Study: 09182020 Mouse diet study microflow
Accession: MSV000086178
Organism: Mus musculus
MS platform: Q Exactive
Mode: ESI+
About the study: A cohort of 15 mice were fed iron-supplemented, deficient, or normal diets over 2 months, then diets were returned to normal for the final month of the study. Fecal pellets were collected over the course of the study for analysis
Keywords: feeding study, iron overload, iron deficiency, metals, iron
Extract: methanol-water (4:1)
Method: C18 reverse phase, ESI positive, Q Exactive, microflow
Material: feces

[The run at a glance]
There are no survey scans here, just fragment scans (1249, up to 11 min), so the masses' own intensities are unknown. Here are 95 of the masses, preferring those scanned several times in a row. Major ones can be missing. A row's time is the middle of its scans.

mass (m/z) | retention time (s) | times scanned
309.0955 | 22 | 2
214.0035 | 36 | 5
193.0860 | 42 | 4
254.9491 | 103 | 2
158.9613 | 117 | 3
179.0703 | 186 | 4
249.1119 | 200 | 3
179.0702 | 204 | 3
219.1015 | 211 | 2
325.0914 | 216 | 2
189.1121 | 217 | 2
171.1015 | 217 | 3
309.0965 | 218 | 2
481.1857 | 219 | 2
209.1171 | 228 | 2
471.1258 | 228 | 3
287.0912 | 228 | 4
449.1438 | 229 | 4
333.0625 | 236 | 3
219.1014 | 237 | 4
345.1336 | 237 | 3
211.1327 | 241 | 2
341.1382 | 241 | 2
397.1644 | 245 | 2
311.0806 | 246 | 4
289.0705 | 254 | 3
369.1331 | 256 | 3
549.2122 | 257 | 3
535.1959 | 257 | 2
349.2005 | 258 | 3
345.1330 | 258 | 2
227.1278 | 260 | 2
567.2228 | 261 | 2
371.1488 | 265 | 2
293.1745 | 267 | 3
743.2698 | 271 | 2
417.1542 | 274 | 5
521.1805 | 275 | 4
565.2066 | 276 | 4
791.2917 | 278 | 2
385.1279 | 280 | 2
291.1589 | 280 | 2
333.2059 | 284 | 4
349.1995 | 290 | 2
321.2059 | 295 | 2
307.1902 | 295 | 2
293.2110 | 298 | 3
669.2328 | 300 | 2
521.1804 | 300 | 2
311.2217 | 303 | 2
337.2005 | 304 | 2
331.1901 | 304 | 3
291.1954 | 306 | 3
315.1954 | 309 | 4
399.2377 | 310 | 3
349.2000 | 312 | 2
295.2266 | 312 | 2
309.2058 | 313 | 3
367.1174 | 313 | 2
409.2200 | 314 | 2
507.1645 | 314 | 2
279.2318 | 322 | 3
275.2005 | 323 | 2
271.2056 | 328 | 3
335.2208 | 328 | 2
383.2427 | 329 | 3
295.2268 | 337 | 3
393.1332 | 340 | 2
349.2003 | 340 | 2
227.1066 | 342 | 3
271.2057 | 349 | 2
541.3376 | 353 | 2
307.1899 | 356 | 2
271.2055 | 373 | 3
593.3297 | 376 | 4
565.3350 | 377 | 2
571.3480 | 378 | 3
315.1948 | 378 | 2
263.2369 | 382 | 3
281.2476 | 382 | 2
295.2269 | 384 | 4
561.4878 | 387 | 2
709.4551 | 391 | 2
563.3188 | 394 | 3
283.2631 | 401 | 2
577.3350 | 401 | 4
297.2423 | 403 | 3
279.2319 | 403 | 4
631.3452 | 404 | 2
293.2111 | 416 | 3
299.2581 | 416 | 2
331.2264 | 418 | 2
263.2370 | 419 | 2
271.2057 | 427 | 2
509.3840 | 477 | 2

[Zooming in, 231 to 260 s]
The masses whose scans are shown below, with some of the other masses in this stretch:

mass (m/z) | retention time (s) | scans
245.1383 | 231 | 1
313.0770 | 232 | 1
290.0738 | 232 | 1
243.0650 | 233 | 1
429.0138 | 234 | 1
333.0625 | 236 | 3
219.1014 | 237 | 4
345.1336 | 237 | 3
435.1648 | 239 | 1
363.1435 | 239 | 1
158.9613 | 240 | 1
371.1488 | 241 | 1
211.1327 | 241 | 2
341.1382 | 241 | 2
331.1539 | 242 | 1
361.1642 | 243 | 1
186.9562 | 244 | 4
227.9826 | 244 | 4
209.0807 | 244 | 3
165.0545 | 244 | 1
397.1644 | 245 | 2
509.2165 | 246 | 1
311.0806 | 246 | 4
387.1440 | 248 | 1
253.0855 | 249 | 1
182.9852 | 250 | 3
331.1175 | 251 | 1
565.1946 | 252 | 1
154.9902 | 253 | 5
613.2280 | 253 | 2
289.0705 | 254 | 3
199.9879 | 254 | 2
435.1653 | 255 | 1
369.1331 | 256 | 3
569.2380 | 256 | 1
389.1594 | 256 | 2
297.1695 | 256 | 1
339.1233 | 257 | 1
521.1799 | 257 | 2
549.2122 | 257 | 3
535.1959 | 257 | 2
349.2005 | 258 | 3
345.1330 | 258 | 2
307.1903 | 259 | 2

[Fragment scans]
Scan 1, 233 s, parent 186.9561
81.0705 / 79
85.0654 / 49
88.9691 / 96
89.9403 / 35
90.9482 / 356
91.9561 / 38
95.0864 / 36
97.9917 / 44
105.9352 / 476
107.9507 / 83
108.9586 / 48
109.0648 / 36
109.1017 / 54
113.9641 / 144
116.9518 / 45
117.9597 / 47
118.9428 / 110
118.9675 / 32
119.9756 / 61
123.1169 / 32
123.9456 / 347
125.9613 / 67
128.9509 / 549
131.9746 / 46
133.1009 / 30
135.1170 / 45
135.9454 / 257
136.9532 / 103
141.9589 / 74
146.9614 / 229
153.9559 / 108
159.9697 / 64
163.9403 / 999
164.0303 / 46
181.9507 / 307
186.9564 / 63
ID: Likely inorganic or metal-containing ion. (p = 0.80)

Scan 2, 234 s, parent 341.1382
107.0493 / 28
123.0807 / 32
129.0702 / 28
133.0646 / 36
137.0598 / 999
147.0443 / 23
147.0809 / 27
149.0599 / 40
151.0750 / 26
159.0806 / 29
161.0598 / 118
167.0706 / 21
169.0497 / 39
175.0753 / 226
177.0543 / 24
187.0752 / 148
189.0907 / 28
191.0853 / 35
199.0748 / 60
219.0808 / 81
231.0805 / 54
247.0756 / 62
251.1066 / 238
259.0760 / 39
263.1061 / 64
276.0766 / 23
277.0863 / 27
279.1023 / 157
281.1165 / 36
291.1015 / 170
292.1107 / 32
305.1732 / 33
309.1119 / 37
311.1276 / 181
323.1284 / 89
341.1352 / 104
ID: The ion is C20H21O5+. (p = 1.00).
Peaks:
- 341.1352 C20H21O5+ (precursor)
- 323.1284 C20H19O4+ loss of H2O
- 311.1276 C19H19O4+ loss of CH2O
- 291.1015 C19H15O3+
- 279.1023 C18H15O3+ loss of C2H6O2
- 251.1066 C17H15O2+ loss of C3H6O3
- 247.0756 C17H11O2+
- 231.0805 C17H11O+
- 219.0808 C16H11O+
- 187.0752 C12H11O2+
- 175.0753 C11H11O2+
- 161.0598 C10H9O2+
- 137.0598 C8H9O2+

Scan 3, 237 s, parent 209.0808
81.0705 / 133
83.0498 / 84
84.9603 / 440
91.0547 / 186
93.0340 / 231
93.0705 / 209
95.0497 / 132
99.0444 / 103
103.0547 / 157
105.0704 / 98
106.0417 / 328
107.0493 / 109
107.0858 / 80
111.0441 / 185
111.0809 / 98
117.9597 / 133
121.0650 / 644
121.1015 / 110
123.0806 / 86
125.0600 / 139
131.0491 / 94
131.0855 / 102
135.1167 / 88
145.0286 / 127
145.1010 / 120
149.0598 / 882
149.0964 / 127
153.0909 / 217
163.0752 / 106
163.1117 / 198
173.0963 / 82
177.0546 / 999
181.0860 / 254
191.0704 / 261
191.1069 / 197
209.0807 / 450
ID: The ion is C11H13O4+. (p = 1.00).
Peaks:
- 209.0807 C11H13O4+ (precursor)
- 191.0704 C11H11O3+ loss of H2O
- 181.0860 C10H13O3+ loss of CO
- 177.0546 C10H9O3+ loss of CH4O
- 163.0752 C10H11O2+ loss of CH2O2
- 153.0909 C9H13O2+ loss of C2O2
- 149.0598 C9H9O2+ loss of C2H4O2
- 145.0286 C9H5O2+
- 131.0855 C10H11+ loss of CH2O4
- 131.0491 C9H7O+ loss of C2H6O3
- 125.0600 C7H9O2+ loss of C4H4O2
- 123.0806 C8H11O+ loss of C3H2O3
- 121.1015 C9H13+ loss of C2O4
- 121.0650 C8H9O+ loss of C3H4O3
- 111.0809 C7H11O+ loss of C4H2O3
- 111.0441 C6H7O2+ loss of C5H6O2
- 107.0858 C8H11+
- 107.0493 C7H7O+
- 106.0417 C7H6O+•
- 105.0704 C8H9+
- 103.0547 C8H7+
- 99.0444 C5H7O2+
- 95.0497 C6H7O+
- 93.0705 C7H9+
- 93.0340 C6H5O+
- 91.0547 C7H7+
- 83.0498 C5H7O+
- 81.0705 C6H9+

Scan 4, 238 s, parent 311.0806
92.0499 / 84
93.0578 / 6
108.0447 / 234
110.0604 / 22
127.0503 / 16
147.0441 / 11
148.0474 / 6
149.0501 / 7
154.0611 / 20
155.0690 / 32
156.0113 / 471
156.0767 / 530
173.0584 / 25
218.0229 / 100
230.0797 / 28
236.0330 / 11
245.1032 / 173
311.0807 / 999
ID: Level 2: Sulfadimethoxine | C12H14N4O4S | [M+H]+ | c1(S(=O)(=O)Nc2cc(OC)nc(OC)n2)ccc(N)cc1.
Peaks:
- 311.0807 C12H15N4O4S+ (precursor)
- 245.1032 C12H13N4O2+ loss of H2O2S
- 218.0229 C6H8N3O4S+ (*S(=O)(=O)Nc1cc(OC)nc(OC)n1)
- 156.0767 C6H10N3O2+ (*Nc1cc(OC)nc(OC)n1)
- 156.0113 C6H6NO2S+ (*S(=O)(=O)c1ccc(N)cc1)
- 154.0611 C6H8N3O2+ (*Nc1cc(OC)nc(OC)n1)
- 127.0503 C5H7N2O2+
- 110.0604 C6H8NO+
- 108.0447 C6H6NO+
- 92.0499 C6H6N+ (*c1ccc(N)cc1)

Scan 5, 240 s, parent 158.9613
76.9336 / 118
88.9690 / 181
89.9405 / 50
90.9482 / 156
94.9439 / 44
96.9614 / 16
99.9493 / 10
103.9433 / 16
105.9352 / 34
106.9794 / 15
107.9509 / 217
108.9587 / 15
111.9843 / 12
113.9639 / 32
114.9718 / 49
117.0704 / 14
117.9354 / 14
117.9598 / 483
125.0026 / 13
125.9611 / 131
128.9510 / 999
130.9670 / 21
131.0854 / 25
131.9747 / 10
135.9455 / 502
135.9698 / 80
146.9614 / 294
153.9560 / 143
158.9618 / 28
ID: Likely salt cluster ion. (p = 0.80)

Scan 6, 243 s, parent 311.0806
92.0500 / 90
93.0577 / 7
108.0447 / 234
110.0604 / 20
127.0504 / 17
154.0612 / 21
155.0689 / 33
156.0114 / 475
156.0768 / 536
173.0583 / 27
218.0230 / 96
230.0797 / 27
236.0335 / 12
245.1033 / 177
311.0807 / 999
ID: Level 2: Sulfadimethoxine | C12H14N4O4S | [M+H]+ | COc1cc(NS(=O)(=O)c2ccc(N)cc2)nc(OC)n1.
Peaks:
- 311.0807 C12H15N4O4S+ (precursor)
- 245.1033 C12H13N4O2+ loss of H2O2S
- 218.0230 C6H8N3O4S+ (*S(=O)(=O)Nc1cc(OC)nc(OC)n1)
- 156.0768 C6H10N3O2+ (*Nc1cc(OC)nc(OC)n1)
- 156.0114 C6H6NO2S+ (*S(=O)(=O)c1ccc(N)cc1)
- 154.0612 C6H8N3O2+ (*Nc1cc(OC)nc(OC)n1)
- 127.0504 C5H7N2O2+
- 110.0604 C6H8NO+
- 108.0447 C6H6NO+
- 92.0500 C6H6N+ (*c1ccc(N)cc1)

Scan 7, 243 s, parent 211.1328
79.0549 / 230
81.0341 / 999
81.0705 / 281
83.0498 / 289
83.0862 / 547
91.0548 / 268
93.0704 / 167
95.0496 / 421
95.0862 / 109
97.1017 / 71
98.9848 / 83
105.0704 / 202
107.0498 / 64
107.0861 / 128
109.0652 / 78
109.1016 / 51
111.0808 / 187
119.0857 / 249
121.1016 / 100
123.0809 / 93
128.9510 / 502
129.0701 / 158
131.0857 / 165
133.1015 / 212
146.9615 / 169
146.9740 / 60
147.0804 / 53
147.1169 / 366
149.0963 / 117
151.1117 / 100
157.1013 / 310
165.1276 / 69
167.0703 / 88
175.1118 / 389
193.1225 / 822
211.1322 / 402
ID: C12H19O3+; most likely C12H18O3 as [M+H]+. No structure assigned. (p = 0.92).
Peaks:
- 211.1322 C12H19O3+ (precursor)
- 193.1225 C12H17O2+ loss of H2O
- 175.1118 C12H15O+ loss of 2 H2O
- 167.0703 C9H11O3+ loss of C3H8
- 165.1276 C11H17O+ loss of CH2O2
- 157.1013 C12H13+ loss of 3 H2O
- 151.1117 C10H15O+ loss of C2H4O2
- 149.0963 C10H13O+ loss of C2H6O2
- 147.1169 C11H15+ loss of CH2O2 + H2O
- 147.0804 C10H11O+
- 133.1015 C10H13+ loss of C2H6O3
- 131.0857 C10H11+
- 129.0701 C10H9+
- 123.0809 C8H11O+ loss of C4H8O2
- 121.1016 C9H13+ loss of C3H6O3
- 119.0857 C9H11+ loss of C3H8O3
- 111.0808 C7H11O+
- 109.1016 C8H13+
- 109.0652 C7H9O+
- 107.0861 C8H11+
- 107.0498 C7H7O+
- 105.0704 C8H9+
- 97.1017 C7H13+
- 95.0862 C7H11+
- 95.0496 C6H7O+
- 93.0704 C7H9+
- 91.0548 C7H7+
- 83.0862 C6H11+
- 83.0498 C5H7O+
- 81.0705 C6H9+
- 81.0341 C5H5O+
- 79.0549 C6H7+
Ranked candidates for C12H18O3 [M+H]+:
- 29% 2-furan-octanoic acid, O=C(O)CCCCCCCc1ccco1
- 71% other

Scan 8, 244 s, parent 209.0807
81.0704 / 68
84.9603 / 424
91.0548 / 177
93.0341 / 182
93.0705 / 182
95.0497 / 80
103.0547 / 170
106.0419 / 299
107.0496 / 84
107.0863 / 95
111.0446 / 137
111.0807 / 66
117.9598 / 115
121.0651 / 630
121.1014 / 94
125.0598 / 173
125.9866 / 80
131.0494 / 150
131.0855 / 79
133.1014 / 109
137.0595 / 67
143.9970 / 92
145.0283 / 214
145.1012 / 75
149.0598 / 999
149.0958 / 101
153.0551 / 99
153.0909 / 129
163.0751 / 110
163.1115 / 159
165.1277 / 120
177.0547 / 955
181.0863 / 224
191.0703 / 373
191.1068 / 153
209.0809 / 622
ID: The ion is C11H13O4+. (p = 1.00).
Peaks:
- 209.0809 C11H13O4+ (precursor)
- 191.0703 C11H11O3+ loss of H2O
- 181.0863 C10H13O3+ loss of CO
- 177.0547 C10H9O3+ loss of CH4O
- 163.0751 C10H11O2+ loss of CH2O2
- 153.0909 C9H13O2+ loss of C2O2
- 153.0551 C8H9O3+ loss of C3H4O
- 149.0598 C9H9O2+ loss of C2H4O2
- 145.0283 C9H5O2+
- 137.0595 C8H9O2+ loss of C3H4O2
- 131.0855 C10H11+ loss of CH2O4
- 131.0494 C9H7O+ loss of C2H6O3
- 125.0598 C7H9O2+ loss of C4H4O2
- 121.1014 C9H13+ loss of C2O4
- 121.0651 C8H9O+ loss of C3H4O3
- 111.0807 C7H11O+ loss of C4H2O3
- 111.0446 C6H7O2+ loss of C5H6O2
- 107.0863 C8H11+
- 107.0496 C7H7O+
- 106.0419 C7H6O+•
- 103.0547 C8H7+
- 95.0497 C6H7O+
- 93.0705 C7H9+
- 93.0341 C6H5O+
- 91.0548 C7H7+
- 81.0704 C6H9+

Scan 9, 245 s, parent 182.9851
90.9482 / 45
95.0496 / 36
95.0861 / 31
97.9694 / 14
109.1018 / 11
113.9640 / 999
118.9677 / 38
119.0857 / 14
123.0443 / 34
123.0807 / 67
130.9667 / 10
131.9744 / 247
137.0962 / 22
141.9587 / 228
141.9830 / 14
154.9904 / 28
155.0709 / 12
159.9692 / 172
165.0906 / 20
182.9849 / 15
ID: Likely inorganic or metal-containing ion. (p = 0.80)

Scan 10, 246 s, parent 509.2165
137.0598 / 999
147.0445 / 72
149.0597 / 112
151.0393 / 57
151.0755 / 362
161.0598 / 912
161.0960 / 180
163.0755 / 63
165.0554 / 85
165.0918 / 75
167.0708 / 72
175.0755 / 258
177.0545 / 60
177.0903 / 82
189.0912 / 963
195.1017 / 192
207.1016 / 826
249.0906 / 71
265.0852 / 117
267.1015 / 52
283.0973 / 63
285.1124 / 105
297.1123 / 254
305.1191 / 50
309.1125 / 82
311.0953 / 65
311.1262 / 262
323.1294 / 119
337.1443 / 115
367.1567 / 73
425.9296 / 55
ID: C29H33O8+; most likely C29H32O8 as [M+H]+. No structure assigned. (p = 0.84).
Peaks:
- 337.1443 C21H21O4+
- 323.1294 C20H19O4+
- 309.1125 C19H17O4+
- 297.1123 C18H17O4+
- 285.1124 C17H17O4+
- 283.0973 C17H15O4+
- 267.1015 C17H15O3+
- 249.0906 C17H13O2+
- 207.1016 C12H15O3+
- 195.1017 C11H15O3+
- 189.0912 C12H13O2+
- 177.0545 C10H9O3+
- 175.0755 C11H11O2+
- 167.0708 C9H11O3+
- 165.0918 C10H13O2+
- 165.0554 C9H9O3+
- 163.0755 C10H11O2+
- 161.0960 C11H13O+
- 161.0598 C10H9O2+
- 151.0755 C9H11O2+
- 151.0393 C8H7O3+
- 149.0597 C9H9O2+
- 147.0445 C9H7O2+
- 137.0598 C8H9O2+

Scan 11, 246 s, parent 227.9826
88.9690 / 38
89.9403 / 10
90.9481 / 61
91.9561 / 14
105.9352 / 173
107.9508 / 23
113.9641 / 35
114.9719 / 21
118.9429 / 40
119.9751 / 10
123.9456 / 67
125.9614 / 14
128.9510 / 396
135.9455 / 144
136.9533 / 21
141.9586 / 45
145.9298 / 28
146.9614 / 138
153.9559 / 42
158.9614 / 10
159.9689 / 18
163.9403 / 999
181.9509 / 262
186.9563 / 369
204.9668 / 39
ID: Likely inorganic or metal-containing ion. (p = 0.80)

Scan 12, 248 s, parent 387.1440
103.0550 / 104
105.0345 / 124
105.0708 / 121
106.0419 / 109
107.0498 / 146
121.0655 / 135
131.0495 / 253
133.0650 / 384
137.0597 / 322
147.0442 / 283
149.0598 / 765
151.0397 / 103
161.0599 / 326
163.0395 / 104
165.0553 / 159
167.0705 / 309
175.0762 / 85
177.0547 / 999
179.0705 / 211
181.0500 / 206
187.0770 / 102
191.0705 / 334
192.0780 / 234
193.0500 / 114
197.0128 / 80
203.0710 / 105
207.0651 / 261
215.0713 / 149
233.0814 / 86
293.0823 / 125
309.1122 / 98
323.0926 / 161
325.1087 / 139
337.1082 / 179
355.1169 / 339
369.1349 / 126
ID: The ion is C21H23O7+. (p = 1.00).
Peaks:
- 369.1349 C21H21O6+ loss of H2O
- 337.1082 C20H17O5+
- 325.1087 C19H17O5+ loss of C2H6O2
- 323.0926 C19H15O5+
- 309.1122 C19H17O4+ loss of C2H6O3
- 293.0823 C18H13O4+
- 233.0814 C13H13O4+
- 215.0713 C13H11O3+
- 207.0651 C11H11O4+
- 203.0710 C12H11O3+
- 193.0500 C10H9O4+
- 192.0780 C11H12O3+•
- 191.0705 C11H11O3+
- 181.0500 C9H9O4+
- 179.0705 C10H11O3+
- 177.0547 C10H9O3+
- 175.0762 C11H11O2+
- 167.0705 C9H11O3+
- 165.0553 C9H9O3+
- 163.0395 C9H7O3+
- 161.0599 C10H9O2+
- 151.0397 C8H7O3+
- 149.0598 C9H9O2+
- 147.0442 C9H7O2+
- 137.0597 C8H9O2+
- 133.0650 C9H9O+
- 131.0495 C9H7O+
- 121.0655 C8H9O+
- 107.0498 C7H7O+
- 106.0419 C7H6O+•
- 105.0708 C8H9+
- 105.0345 C7H5O+
- 103.0550 C8H7+
Ranked candidates for C21H24O8 [M+H-H2O]+:
- 16% COc1cc(C=CC=O)ccc1OC(CO)C(O)c1cc(OC)c(O)c(OC)c1
- 14% Nitidanin, COc1cc(C2Oc3cc(C=CCO)cc(OC)c3OC2CO)cc(OC)c1O
- 70% other

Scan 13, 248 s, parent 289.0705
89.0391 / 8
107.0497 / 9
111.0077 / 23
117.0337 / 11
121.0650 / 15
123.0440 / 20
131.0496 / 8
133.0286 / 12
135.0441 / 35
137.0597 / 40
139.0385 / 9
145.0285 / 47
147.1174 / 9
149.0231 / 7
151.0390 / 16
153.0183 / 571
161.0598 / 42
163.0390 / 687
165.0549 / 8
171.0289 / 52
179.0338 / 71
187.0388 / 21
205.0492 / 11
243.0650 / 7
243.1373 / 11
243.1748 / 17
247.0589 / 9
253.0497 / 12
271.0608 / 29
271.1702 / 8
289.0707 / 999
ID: The ion is C15H13O6+. (p = 1.00).
Peaks:
- 289.0707 C15H13O6+ (precursor)
- 271.0608 C15H11O5+ loss of H2O
- 179.0338 C9H7O4+
- 171.0289 C7H7O5+
- 163.0390 C9H7O3+
- 161.0598 C10H9O2+
- 153.0183 C7H5O4+
- 145.0285 C9H5O2+
- 137.0597 C8H9O2+
- 135.0441 C8H7O2+

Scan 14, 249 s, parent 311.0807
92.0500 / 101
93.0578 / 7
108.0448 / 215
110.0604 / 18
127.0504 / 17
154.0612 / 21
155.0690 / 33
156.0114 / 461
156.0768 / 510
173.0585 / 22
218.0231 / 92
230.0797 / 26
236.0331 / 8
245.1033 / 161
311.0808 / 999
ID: C12H14N4O4S, seen as [M+H]+. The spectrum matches Sulfadimethoxine, COc1cc(NS(=O)(=O)c2ccc(N)cc2)nc(OC)n1 (MSI level 2).
Peaks:
- 311.0808 C12H15N4O4S+ (precursor)
- 245.1033 C12H13N4O2+ loss of H2O2S
- 218.0231 C6H8N3O4S+ (*S(=O)(=O)Nc1cc(OC)nc(OC)n1)
- 156.0768 C6H10N3O2+ (*Nc1cc(OC)nc(OC)n1)
- 156.0114 C6H6NO2S+ (*S(=O)(=O)c1ccc(N)cc1)
- 154.0612 C6H8N3O2+ (*Nc1cc(OC)nc(OC)n1)
- 127.0504 C5H7N2O2+
- 110.0604 C6H8NO+
- 108.0448 C6H6NO+
- 92.0500 C6H6N+ (*c1ccc(N)cc1)

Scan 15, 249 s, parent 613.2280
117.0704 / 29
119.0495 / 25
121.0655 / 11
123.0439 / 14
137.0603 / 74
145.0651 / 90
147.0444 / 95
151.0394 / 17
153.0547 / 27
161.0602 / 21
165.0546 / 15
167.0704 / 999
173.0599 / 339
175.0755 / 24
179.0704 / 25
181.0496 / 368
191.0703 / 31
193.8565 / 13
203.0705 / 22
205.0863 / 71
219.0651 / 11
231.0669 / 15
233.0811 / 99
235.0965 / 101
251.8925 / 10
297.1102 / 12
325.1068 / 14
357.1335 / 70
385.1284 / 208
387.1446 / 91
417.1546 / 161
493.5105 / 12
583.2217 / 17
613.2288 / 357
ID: Ion formula probably C32H37O12+. (p = 0.82). Class: Furanoid lignans.
Peaks:
- 613.2288 C32H37O12+ (precursor)
- 417.1546 C22H25O8+
- 387.1446 C21H23O7+
- 385.1284 C21H21O7+
- 357.1335 C20H21O6+
- 235.0965 C13H15O4+
- 233.0811 C13H13O4+
- 205.0863 C12H13O3+
- 181.0496 C9H9O4+
- 173.0599 C11H9O2+
- 167.0704 C9H11O3+
- 147.0444 C9H7O2+
- 145.0651 C10H9O+
- 137.0603 C8H9O2+

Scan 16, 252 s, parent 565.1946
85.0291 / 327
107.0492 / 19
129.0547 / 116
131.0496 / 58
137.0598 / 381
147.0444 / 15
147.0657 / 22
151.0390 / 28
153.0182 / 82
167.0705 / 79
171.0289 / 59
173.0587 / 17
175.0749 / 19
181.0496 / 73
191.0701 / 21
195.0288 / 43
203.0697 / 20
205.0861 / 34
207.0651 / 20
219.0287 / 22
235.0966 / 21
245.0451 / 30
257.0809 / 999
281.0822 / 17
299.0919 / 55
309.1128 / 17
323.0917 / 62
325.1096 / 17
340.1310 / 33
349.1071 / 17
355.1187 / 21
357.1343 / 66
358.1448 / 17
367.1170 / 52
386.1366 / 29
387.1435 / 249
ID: Small ions: 171.0289 C7H7O5+, 129.0547 C6H9O3+, 85.0291 C4H5O2+.

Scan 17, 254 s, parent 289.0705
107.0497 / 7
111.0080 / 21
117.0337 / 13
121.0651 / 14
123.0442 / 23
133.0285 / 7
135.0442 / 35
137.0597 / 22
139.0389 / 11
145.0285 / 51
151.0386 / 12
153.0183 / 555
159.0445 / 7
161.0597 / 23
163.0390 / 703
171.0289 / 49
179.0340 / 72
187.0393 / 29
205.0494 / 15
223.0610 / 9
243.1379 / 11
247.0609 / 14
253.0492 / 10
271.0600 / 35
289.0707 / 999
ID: [M+H]+ of C15H12O6; probably Eriodictyol, O=C1CC(c2ccc(O)c(O)c2)Oc2cc(O)cc(O)c21 or a near isomer. (p = 0.89).
Peaks:
- 289.0707 C15H13O6+ (precursor)
- 271.0600 C15H11O5+ loss of H2O
- 187.0393 C11H7O3+
- 179.0340 C9H7O4+
- 171.0289 C7H7O5+
- 163.0390 C9H7O3+
- 153.0183 C7H5O4+
- 145.0285 C9H5O2+
- 135.0442 C8H7O2+
Ranked candidates for C15H12O6 [M+H]+:
- 47% Eriodictyol, O=C1CC(c2ccc(O)c(O)c2)Oc2cc(O)cc(O)c21
- 22% 2',3,4,4',6'-pentahydroxychalcone, O=C(C=Cc1ccc(O)c(O)c1)c1c(O)cc(O)cc1O
- 31% other

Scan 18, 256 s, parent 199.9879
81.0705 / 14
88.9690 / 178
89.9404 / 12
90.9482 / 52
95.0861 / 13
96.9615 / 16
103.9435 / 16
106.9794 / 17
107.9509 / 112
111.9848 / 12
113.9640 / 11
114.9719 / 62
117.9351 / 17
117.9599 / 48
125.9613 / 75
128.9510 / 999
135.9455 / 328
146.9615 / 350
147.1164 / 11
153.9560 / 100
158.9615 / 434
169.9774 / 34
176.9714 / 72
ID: Likely inorganic or metal-containing ion. (p = 0.80)

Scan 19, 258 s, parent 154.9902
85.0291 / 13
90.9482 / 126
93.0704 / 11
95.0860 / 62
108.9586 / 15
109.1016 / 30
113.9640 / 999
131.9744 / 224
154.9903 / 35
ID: Likely iron adduct ion: FeC4H7N2O+. (p = 0.92)

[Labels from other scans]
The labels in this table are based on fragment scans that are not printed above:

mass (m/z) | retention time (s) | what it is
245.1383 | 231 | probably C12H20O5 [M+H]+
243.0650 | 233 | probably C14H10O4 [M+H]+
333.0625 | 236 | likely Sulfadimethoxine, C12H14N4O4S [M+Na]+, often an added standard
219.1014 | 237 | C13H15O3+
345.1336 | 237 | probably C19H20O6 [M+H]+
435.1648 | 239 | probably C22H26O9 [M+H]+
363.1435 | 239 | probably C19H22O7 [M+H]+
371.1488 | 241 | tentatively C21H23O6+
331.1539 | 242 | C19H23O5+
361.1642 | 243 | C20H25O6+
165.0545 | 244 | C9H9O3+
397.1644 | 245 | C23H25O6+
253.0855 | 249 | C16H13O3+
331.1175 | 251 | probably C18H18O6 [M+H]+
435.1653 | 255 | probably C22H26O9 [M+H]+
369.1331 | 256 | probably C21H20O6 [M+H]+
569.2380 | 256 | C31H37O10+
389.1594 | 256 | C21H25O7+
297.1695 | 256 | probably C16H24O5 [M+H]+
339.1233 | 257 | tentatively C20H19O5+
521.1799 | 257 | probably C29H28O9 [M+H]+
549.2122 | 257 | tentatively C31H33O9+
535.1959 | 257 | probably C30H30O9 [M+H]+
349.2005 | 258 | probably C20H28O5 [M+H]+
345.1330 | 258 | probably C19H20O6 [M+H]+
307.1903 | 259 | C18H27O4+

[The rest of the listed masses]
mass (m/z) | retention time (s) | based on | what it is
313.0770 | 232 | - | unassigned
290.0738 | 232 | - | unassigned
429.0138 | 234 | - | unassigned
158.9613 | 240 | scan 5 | probably a salt cluster ion
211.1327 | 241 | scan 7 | probably C12H18O3 [M+H]+
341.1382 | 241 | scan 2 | C20H21O5+
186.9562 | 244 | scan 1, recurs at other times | probably an inorganic or metal-containing ion (perhaps background, or a peak's tail)
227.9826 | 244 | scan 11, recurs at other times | probably an inorganic or metal-containing ion (perhaps background, or a peak's tail)
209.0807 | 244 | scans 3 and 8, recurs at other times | C11H13O4+ (perhaps background, or a peak's tail)
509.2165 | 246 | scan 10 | probably C29H32O8 [M+H]+
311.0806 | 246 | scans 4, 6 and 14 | putatively Sulfadimethoxine, C12H14N4O4S [M+H]+, often an added standard
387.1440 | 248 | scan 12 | C21H23O7+
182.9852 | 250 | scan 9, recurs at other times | probably an inorganic or metal-containing ion (perhaps background, or a peak's tail)
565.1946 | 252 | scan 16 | unassigned
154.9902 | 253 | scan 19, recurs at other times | probably an iron adduct ion (perhaps background, or a peak's tail)
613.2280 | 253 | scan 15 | tentatively C32H37O12+
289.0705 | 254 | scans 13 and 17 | likely Eriodictyol or an isomer, C15H12O6 [M+H]+
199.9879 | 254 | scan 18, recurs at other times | probably an inorganic or metal-containing ion (perhaps background, or a peak's tail)